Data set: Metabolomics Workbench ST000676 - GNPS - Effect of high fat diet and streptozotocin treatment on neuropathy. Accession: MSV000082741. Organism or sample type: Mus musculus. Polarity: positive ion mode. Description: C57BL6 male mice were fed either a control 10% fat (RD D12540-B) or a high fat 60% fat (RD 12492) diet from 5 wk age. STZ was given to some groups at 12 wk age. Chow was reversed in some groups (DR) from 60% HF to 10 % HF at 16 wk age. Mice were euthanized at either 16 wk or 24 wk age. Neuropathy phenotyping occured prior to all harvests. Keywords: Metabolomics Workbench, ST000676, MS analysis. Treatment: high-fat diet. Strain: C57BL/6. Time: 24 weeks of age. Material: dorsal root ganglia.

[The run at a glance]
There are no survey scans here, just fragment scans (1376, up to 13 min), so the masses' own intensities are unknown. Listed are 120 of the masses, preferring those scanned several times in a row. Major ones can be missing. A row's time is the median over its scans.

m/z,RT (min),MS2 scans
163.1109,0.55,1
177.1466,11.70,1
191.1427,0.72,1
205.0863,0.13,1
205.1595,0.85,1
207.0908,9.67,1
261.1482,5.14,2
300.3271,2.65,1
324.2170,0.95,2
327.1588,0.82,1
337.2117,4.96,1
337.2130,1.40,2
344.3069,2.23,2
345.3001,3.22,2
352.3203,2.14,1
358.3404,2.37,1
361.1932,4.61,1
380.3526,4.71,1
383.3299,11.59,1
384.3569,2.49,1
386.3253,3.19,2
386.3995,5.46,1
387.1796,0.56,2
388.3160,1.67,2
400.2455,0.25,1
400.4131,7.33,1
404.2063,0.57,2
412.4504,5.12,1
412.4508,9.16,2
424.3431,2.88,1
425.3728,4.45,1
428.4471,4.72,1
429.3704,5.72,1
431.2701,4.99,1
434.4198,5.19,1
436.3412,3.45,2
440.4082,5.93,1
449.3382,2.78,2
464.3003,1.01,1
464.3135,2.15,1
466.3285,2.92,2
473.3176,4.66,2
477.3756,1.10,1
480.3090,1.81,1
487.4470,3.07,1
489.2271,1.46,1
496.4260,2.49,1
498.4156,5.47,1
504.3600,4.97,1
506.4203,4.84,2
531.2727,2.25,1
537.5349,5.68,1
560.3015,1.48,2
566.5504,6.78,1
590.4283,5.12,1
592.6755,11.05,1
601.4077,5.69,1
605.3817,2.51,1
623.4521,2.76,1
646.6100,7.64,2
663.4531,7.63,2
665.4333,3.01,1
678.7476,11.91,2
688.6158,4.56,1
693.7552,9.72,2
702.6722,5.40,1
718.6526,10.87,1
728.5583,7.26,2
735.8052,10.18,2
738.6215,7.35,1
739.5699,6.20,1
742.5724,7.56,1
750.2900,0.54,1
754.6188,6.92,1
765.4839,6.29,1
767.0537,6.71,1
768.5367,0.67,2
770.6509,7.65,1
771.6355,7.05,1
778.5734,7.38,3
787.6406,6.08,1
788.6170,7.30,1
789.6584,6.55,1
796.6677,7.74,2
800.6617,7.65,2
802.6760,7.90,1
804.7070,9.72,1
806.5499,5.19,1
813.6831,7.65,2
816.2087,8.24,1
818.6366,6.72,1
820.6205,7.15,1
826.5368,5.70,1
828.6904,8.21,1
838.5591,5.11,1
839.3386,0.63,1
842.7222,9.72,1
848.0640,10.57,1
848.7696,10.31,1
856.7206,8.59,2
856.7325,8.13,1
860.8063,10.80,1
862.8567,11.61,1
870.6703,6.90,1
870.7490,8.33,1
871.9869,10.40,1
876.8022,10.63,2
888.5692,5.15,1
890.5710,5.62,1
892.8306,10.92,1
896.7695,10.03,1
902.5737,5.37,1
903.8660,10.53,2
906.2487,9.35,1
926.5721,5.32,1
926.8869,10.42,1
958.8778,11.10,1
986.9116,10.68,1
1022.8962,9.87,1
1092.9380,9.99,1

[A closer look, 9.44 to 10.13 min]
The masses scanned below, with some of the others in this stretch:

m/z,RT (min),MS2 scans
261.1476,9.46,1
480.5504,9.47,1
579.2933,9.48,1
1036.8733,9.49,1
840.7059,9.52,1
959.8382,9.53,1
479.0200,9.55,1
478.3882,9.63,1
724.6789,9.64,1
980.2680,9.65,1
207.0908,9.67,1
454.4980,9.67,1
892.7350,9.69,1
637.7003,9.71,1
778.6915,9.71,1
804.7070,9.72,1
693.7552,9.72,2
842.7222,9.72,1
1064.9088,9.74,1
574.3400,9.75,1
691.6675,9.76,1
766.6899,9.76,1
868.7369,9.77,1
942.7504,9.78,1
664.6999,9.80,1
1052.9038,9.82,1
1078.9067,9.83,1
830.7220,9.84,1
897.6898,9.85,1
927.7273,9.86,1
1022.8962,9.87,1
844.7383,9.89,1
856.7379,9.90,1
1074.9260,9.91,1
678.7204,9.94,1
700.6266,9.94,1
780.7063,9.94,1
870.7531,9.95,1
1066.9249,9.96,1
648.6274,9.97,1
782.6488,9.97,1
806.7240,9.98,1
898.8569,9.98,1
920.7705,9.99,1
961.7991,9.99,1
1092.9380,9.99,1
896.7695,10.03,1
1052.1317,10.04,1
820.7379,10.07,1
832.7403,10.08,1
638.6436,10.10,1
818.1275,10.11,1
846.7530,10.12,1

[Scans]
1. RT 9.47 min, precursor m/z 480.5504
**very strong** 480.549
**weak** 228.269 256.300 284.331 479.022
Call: Composition C33H70N+; not identified further. (p = 0.93).
Peak formulas, by exact mass:
228.269 C15H34N+
256.300 C17H38N+
284.331 C19H42N+
480.549 C33H70N+ (precursor)

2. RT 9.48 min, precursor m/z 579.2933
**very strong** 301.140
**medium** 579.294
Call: Composition C32H44NaO8+; not identified further. (p = 0.90).
Peak formulas, by exact mass:
301.140 C16H22NaO4+
579.294 C32H44NaO8+ (precursor)

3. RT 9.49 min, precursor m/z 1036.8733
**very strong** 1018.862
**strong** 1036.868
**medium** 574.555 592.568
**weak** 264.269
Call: Ion C62H118NO10+, likely [M+H]+ of C62H117NO10; structure open. (p = 0.98). Class: Sphingolipids.
Peak formulas, by exact mass:
574.555 C38H72NO2+
592.568 C38H74NO3+
1018.862 C62H116NO9+ (loss of H2O)
1036.868 C62H118NO10+ (precursor)

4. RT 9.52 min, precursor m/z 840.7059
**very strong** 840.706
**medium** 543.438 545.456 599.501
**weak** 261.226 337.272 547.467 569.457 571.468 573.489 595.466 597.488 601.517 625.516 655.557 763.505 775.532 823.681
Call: Lipid: TG 50:6 (C53H90O6, [M+NH4]+).
Peak formulas, by exact mass:
337.272 C21H37O3+
543.438 C35H59O4+
545.456 C35H61O4+
569.457 C37H61O4+
571.468 C37H63O4+
573.489 C37H65O4+
597.488 C39H65O4+
599.501 C39H67O4+
601.517 C39H69O4+
625.516 C41H69O4+
823.681 C53H91O6+ (loss of NH3)
840.706 C53H94NO6+ (precursor)

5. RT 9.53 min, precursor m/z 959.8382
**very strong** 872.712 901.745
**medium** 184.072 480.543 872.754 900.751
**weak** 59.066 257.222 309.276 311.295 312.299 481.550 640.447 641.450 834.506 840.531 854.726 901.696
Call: Best ion formula, uncertain: C59H111N2O7+. This ion alone may not settle the call.

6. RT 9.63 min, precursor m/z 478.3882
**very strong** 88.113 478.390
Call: Best ion formula, uncertain: C29H52NO4+. (p = 0.57).
Peak formulas, by exact mass:
88.113 C5H14N+
478.390 C29H52NO4+ (precursor)

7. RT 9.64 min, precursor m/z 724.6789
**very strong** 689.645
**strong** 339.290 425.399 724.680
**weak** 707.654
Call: Ion C45H90NO5+, likely [M+NH4]+ of C45H86O5; structure open. (p = 1.00).
Peak formulas, by exact mass:
339.290 C21H39O3+
425.399 C27H53O3+
689.645 C45H85O4+ (loss of H2O + NH3)
707.654 C45H87O5+ (loss of NH3)
724.680 C45H90NO5+ (precursor)

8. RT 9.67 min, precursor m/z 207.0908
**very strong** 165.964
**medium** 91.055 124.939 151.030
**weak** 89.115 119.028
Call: Reads as inorganic or metal-containing ion. A better scan would help confirm this. (p = 0.78)

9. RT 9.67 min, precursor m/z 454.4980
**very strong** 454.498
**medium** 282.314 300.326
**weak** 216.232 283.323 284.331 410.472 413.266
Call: Ion C30H64NO+, likely [M]+ of C30H64NO; structure open. (p = 0.78).
Peak formulas, by exact mass:
216.232 C13H30NO+
282.314 C19H40N+
284.331 C19H42N+
300.326 C19H42NO+
410.472 C28H60N+ (loss of C2H4O)
454.498 C30H64NO+ (precursor)

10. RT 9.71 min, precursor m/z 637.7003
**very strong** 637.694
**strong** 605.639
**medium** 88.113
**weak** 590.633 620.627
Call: Reads as inorganic or metal-containing ion. (p = 0.80)

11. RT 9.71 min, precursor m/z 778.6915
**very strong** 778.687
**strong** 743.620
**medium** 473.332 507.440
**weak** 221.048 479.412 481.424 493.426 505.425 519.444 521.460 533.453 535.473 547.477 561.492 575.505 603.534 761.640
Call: [M+NH4]+ of TG 45:2, C48H88O6 (rule-based lipid annotation).
Peak formulas, by exact mass:
481.424 C30H57O4+
493.426 C31H57O4+
505.425 C32H57O4+
507.440 C32H59O4+
533.453 C34H61O4+
535.473 C34H63O4+
575.505 C37H67O4+
603.534 C39H71O4+
778.687 C48H92NO6+ (precursor)

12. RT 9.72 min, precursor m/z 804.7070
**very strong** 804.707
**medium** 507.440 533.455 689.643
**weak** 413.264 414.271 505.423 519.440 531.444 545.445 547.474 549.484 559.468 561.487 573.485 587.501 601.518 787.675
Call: Lipid: TG 47:3 (C50H90O6, [M+NH4]+). Sum composition; the individual chains are not resolved.
Peak formulas, by exact mass:
505.423 C32H57O4+
507.440 C32H59O4+
519.440 C33H59O4+
533.455 C34H61O4+
545.445 C34H59NO4+•
547.474 C35H63O4+
549.484 C35H65O4+
561.487 C36H65O4+
573.485 C37H65O4+
587.501 C38H67O4+
601.518 C39H69O4+
689.643 C45H85O4+
787.675 C50H91O6+ (loss of NH3)
804.707 C50H94NO6+ (precursor)

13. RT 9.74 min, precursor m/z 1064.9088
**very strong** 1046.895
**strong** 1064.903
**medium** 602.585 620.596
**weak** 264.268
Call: Ion C64H122NO10+, likely [M+H]+ of C64H121NO10; structure open. (p = 0.98).
Chance of each structure for C64H121NO10 [M+H]+:
CCCCCCC=CCCCCCCCCCC(=O)OC1C(OCC(NC(=O)C(O)CCCCCCCCCCCCCCCCCCCC)C(O)C=CCCCCCCCCCCCCC)OC(CO)C(O)C1O 0.29
other 0.71
Peak formulas, by exact mass:
602.585 C40H76NO2+
620.596 C40H78NO3+
1046.895 C64H120NO9+ (loss of H2O)
1064.903 C64H122NO10+ (precursor)

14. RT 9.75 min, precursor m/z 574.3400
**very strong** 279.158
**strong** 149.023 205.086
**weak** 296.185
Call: Best ion formula, uncertain: C32H48NO8+. This ion alone may not settle the call. (p = 0.53).
Peak formulas, by exact mass:
149.023 C8H5O3+
205.086 C12H13O3+
279.158 C16H23O4+
296.185 C16H26NO4+

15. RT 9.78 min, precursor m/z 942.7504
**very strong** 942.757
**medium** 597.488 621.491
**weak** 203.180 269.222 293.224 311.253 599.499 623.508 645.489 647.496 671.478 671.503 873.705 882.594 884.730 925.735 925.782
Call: Composition C61H100NO6+; not identified further. (p = 0.99).
Peak formulas, by exact mass:
203.180 C15H23+
293.224 C22H29+
597.488 C39H65O4+
621.491 C44H63NO+•
645.489 C43H65O4+
671.503 C45H67O4+
942.757 C61H100NO6+ (precursor)

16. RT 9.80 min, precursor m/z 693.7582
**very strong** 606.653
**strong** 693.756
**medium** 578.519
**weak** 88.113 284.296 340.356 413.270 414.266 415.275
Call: Reads as inorganic or metal-containing ion. A better scan would help confirm this. (p = 0.64)

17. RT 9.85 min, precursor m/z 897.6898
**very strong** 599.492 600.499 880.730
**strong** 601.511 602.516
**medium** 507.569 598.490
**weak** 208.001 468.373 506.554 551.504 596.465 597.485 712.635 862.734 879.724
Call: Best ion formula, uncertain: C57H94NaO6+. This ion alone may not settle the call.

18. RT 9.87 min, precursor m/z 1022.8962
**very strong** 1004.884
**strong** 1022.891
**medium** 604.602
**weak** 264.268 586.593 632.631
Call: Ion C62H120NO9+, likely [M+H]+ of C62H119NO9; structure open. (p = 0.96).
Chance of each structure for C62H119NO9 [M+H]+:
CCCCCCCCCCCCCC=CC(O)C(COC1OC(CO)C(O)C(O)C1OC(=O)CCCCCCCCCCCCCCC)NC(=O)CCCCCCCCCCCCCCCCCCCCC (in silico) 0.20
CCCCCCCCCCCCCC=CC(O)C(COC1OC(COC(=O)CCCCCCCCCCCCCCC)C(O)C(O)C1O)NC(=O)CCCCCCCCCCCCCCCCCCCCC (in silico) 0.04
other 0.76
Peak formulas, by exact mass:
264.268 C18H34N+
586.593 C40H76NO+
604.602 C40H78NO2+
1004.884 C62H118NO8+ (loss of H2O)
1022.891 C62H120NO9+ (precursor)

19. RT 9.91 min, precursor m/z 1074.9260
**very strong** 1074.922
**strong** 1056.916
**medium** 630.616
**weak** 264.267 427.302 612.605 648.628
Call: Ion C66H124NO9+, likely [M+H]+ of C66H123NO9; structure open. (p = 0.96).
Chance of each structure for C66H123NO9 [M+H]+:
CCCCCCC=CCCCCCCCCCC(=O)OC1C(OCC(NC(=O)CCCCCCCCCCCCCC=CCCCCCCCC)C(O)C=CCCCCCCCCCCCCC)OC(CO)C(O)C1O (in silico) 0.17
other 0.83
Peak formulas, by exact mass:
612.605 C42H78NO+
630.616 C42H80NO2+
648.628 C42H82NO3+
1056.916 C66H122NO8+ (loss of H2O)
1074.922 C66H124NO9+ (precursor)

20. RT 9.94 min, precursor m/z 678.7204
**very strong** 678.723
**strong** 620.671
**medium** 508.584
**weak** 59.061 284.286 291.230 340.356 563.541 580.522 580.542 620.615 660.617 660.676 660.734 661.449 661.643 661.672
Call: Reads as inorganic or metal-containing ion. (p = 0.80)

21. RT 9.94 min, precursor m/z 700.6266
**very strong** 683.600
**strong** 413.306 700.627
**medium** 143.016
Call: Tentatively octadecyl 3-(3-octadecoxy-3-oxopropyl)sulfanylpropanoate, CCCCCCCCCCCCCCCCCCOC(=O)CCSCCC(=O)OCCCCCCCCCCCCCCCCCC or a related isomer (C42H82O4S, [M+NH4]+). (p = 0.52).
Peak formulas, by exact mass:
143.016 C6H7O2S+
683.600 C42H83O4S+ (loss of NH3)
700.627 C42H86NO4S+ (precursor)

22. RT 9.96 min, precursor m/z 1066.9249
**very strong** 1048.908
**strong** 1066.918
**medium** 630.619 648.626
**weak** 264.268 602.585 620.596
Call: Tentatively CCCCCCCCCCCC=CC(O)C(COC1OC(CO)C(O)C(O)C1OC(=O)CCCCCCCCCCCCCCC)NC(=O)C(O)CCCCCCCCCCCCCCCCCCCCCCCC or a related isomer (C64H123NO10, [M+H]+). (p = 0.53).
Peak formulas, by exact mass:
602.585 C40H76NO2+
630.619 C42H80NO2+
648.626 C42H82NO3+
1048.908 C64H122NO9+ (loss of H2O)
1066.918 C64H124NO10+ (precursor)

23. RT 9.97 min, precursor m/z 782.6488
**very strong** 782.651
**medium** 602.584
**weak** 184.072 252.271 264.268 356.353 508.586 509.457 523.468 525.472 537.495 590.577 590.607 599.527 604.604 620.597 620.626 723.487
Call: Fragments are those of a hexosylceramide. Mass fits HexCer 18:1;O2/22:1, C46H87NO8, as [M+H]+.
Peak formulas, by exact mass:
264.268 C18H34N+
356.353 C22H46NO2+
509.457 C32H61O4+
523.468 C33H63O4+
599.527 C36H71O6+
602.584 C40H76NO2+
604.604 C40H78NO2+
620.597 C40H78NO3+
782.651 C46H88NO8+ (precursor)

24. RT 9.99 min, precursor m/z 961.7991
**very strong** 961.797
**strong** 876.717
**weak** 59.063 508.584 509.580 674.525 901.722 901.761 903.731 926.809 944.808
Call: Best ion formula, uncertain: C61H105N2O6+. This ion alone may not settle the call. (p = 0.78).
Peak formulas, by exact mass:
901.722 C59H97O6+ (loss of C2H8N2)
901.761 C60H101O5+ (loss of CH4N2O)
903.731 C58H97NO6+•
961.797 C61H105N2O6+ (precursor)

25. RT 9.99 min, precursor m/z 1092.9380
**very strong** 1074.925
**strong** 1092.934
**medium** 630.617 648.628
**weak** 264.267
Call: Ion C66H126NO10+, likely [M+H]+ of C66H125NO10; structure open. (p = 0.99).
Chance of each structure for C66H125NO10 [M+H]+:
CCCCCCC=CCCCCCCCCCC(=O)OC1C(OCC(NC(=O)C(O)CCCCCCCCCCCCCCCCCCCCCC)C(O)C=CCCCCCCCCCCCCC)OC(CO)C(O)C1O 0.15
other 0.85
Peak formulas, by exact mass:
630.617 C42H80NO2+
648.628 C42H82NO3+
1074.925 C66H124NO9+ (loss of H2O)
1092.934 C66H126NO10+ (precursor)

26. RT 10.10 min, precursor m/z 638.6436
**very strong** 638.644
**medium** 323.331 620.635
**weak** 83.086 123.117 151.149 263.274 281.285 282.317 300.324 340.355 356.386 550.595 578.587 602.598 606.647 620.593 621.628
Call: Ion C41H84NO3+, likely [M+H]+ of C41H83NO3; structure open. (p = 0.96).
Peak formulas, by exact mass:
263.274 C19H35+
281.285 C19H37O+
282.317 C19H40N+
323.331 C22H43O+
578.587 C38H76NO2+ (loss of C3H8O)
620.635 C41H82NO2+ (loss of H2O)
638.644 C41H84NO3+ (precursor)

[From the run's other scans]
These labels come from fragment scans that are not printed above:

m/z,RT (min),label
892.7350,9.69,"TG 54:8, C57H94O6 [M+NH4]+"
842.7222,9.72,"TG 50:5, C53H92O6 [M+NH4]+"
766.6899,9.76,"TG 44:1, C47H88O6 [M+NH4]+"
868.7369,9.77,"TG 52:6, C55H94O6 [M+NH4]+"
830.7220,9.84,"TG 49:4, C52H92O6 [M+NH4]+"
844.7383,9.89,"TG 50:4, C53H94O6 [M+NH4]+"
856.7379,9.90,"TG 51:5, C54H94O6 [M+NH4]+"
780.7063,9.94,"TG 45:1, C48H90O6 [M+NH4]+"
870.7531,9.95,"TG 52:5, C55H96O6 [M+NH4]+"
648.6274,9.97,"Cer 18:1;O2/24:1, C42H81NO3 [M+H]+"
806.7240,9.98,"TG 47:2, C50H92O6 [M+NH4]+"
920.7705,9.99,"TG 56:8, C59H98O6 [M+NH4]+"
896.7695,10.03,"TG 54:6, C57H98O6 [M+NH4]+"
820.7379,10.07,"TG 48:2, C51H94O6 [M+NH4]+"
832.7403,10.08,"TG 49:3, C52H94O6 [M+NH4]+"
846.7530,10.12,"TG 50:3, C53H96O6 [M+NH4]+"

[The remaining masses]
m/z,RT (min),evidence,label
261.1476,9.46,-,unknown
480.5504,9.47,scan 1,C33H70N+
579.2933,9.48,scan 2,C32H44NaO8+
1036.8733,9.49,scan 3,probably C62H117NO10 [M+H]+
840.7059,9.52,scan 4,"TG 50:6, C53H90O6 [M+NH4]+"
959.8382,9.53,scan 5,tentatively C59H111N2O7+
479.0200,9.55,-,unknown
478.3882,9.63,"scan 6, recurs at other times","tentatively C29H52NO4+ (perhaps background, or a peak's tail)"
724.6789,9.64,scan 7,probably C45H86O5 [M+NH4]+
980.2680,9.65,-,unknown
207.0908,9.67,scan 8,probably an inorganic or metal-containing ion
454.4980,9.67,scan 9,probably C30H64NO [M]+
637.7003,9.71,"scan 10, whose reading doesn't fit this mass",unknown
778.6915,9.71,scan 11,"TG 45:2, C48H88O6 [M+NH4]+"
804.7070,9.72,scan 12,"TG 47:3, C50H90O6 [M+NH4]+"
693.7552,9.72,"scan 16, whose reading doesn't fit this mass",unknown
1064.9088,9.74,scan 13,probably C64H121NO10 [M+H]+
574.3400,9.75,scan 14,tentatively C32H48NO8+
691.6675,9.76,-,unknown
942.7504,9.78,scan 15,C61H100NO6+
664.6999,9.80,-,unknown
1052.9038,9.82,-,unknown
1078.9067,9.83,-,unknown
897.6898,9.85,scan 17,tentatively C57H94NaO6+
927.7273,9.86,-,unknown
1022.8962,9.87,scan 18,probably C62H119NO9 [M+H]+
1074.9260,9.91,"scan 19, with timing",probably [M+H-H2O]+ of the molecule that gives 1092.9380 (C66H125NO10)
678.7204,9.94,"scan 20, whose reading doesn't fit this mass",unknown
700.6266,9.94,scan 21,"tentatively octadecyl 3-(3-octadecoxy-3-oxopropyl)sulfanylpropanoate or an isomer, C42H82O4S [M+NH4]+, usually a lab contaminant"
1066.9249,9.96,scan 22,"tentatively CCCCCCCCCCCC=CC(O)C(COC1OC(CO)C(O)C(O)C1OC(=O)CCCCCCCCCCCCCCC)NC(=O)C(O)CCCCCCCCCCCCCCCCCCCCCCCC or an isomer, C64H123NO10 [M+H]+"
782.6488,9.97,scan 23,"HexCer 18:1;O2/22:1, C46H87NO8 [M+H]+"
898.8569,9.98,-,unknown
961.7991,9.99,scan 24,tentatively C61H105N2O6+
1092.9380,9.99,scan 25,probably C66H125NO10 [M+H]+
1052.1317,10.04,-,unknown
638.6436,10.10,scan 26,probably C41H83NO3 [M+H]+
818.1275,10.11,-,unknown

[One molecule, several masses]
- At 9.99 min, 2 masses probably come from one molecule, C66H125NO10: 1092.9380 [M+H]+ and 1074.9260 [M+H-H2O]+.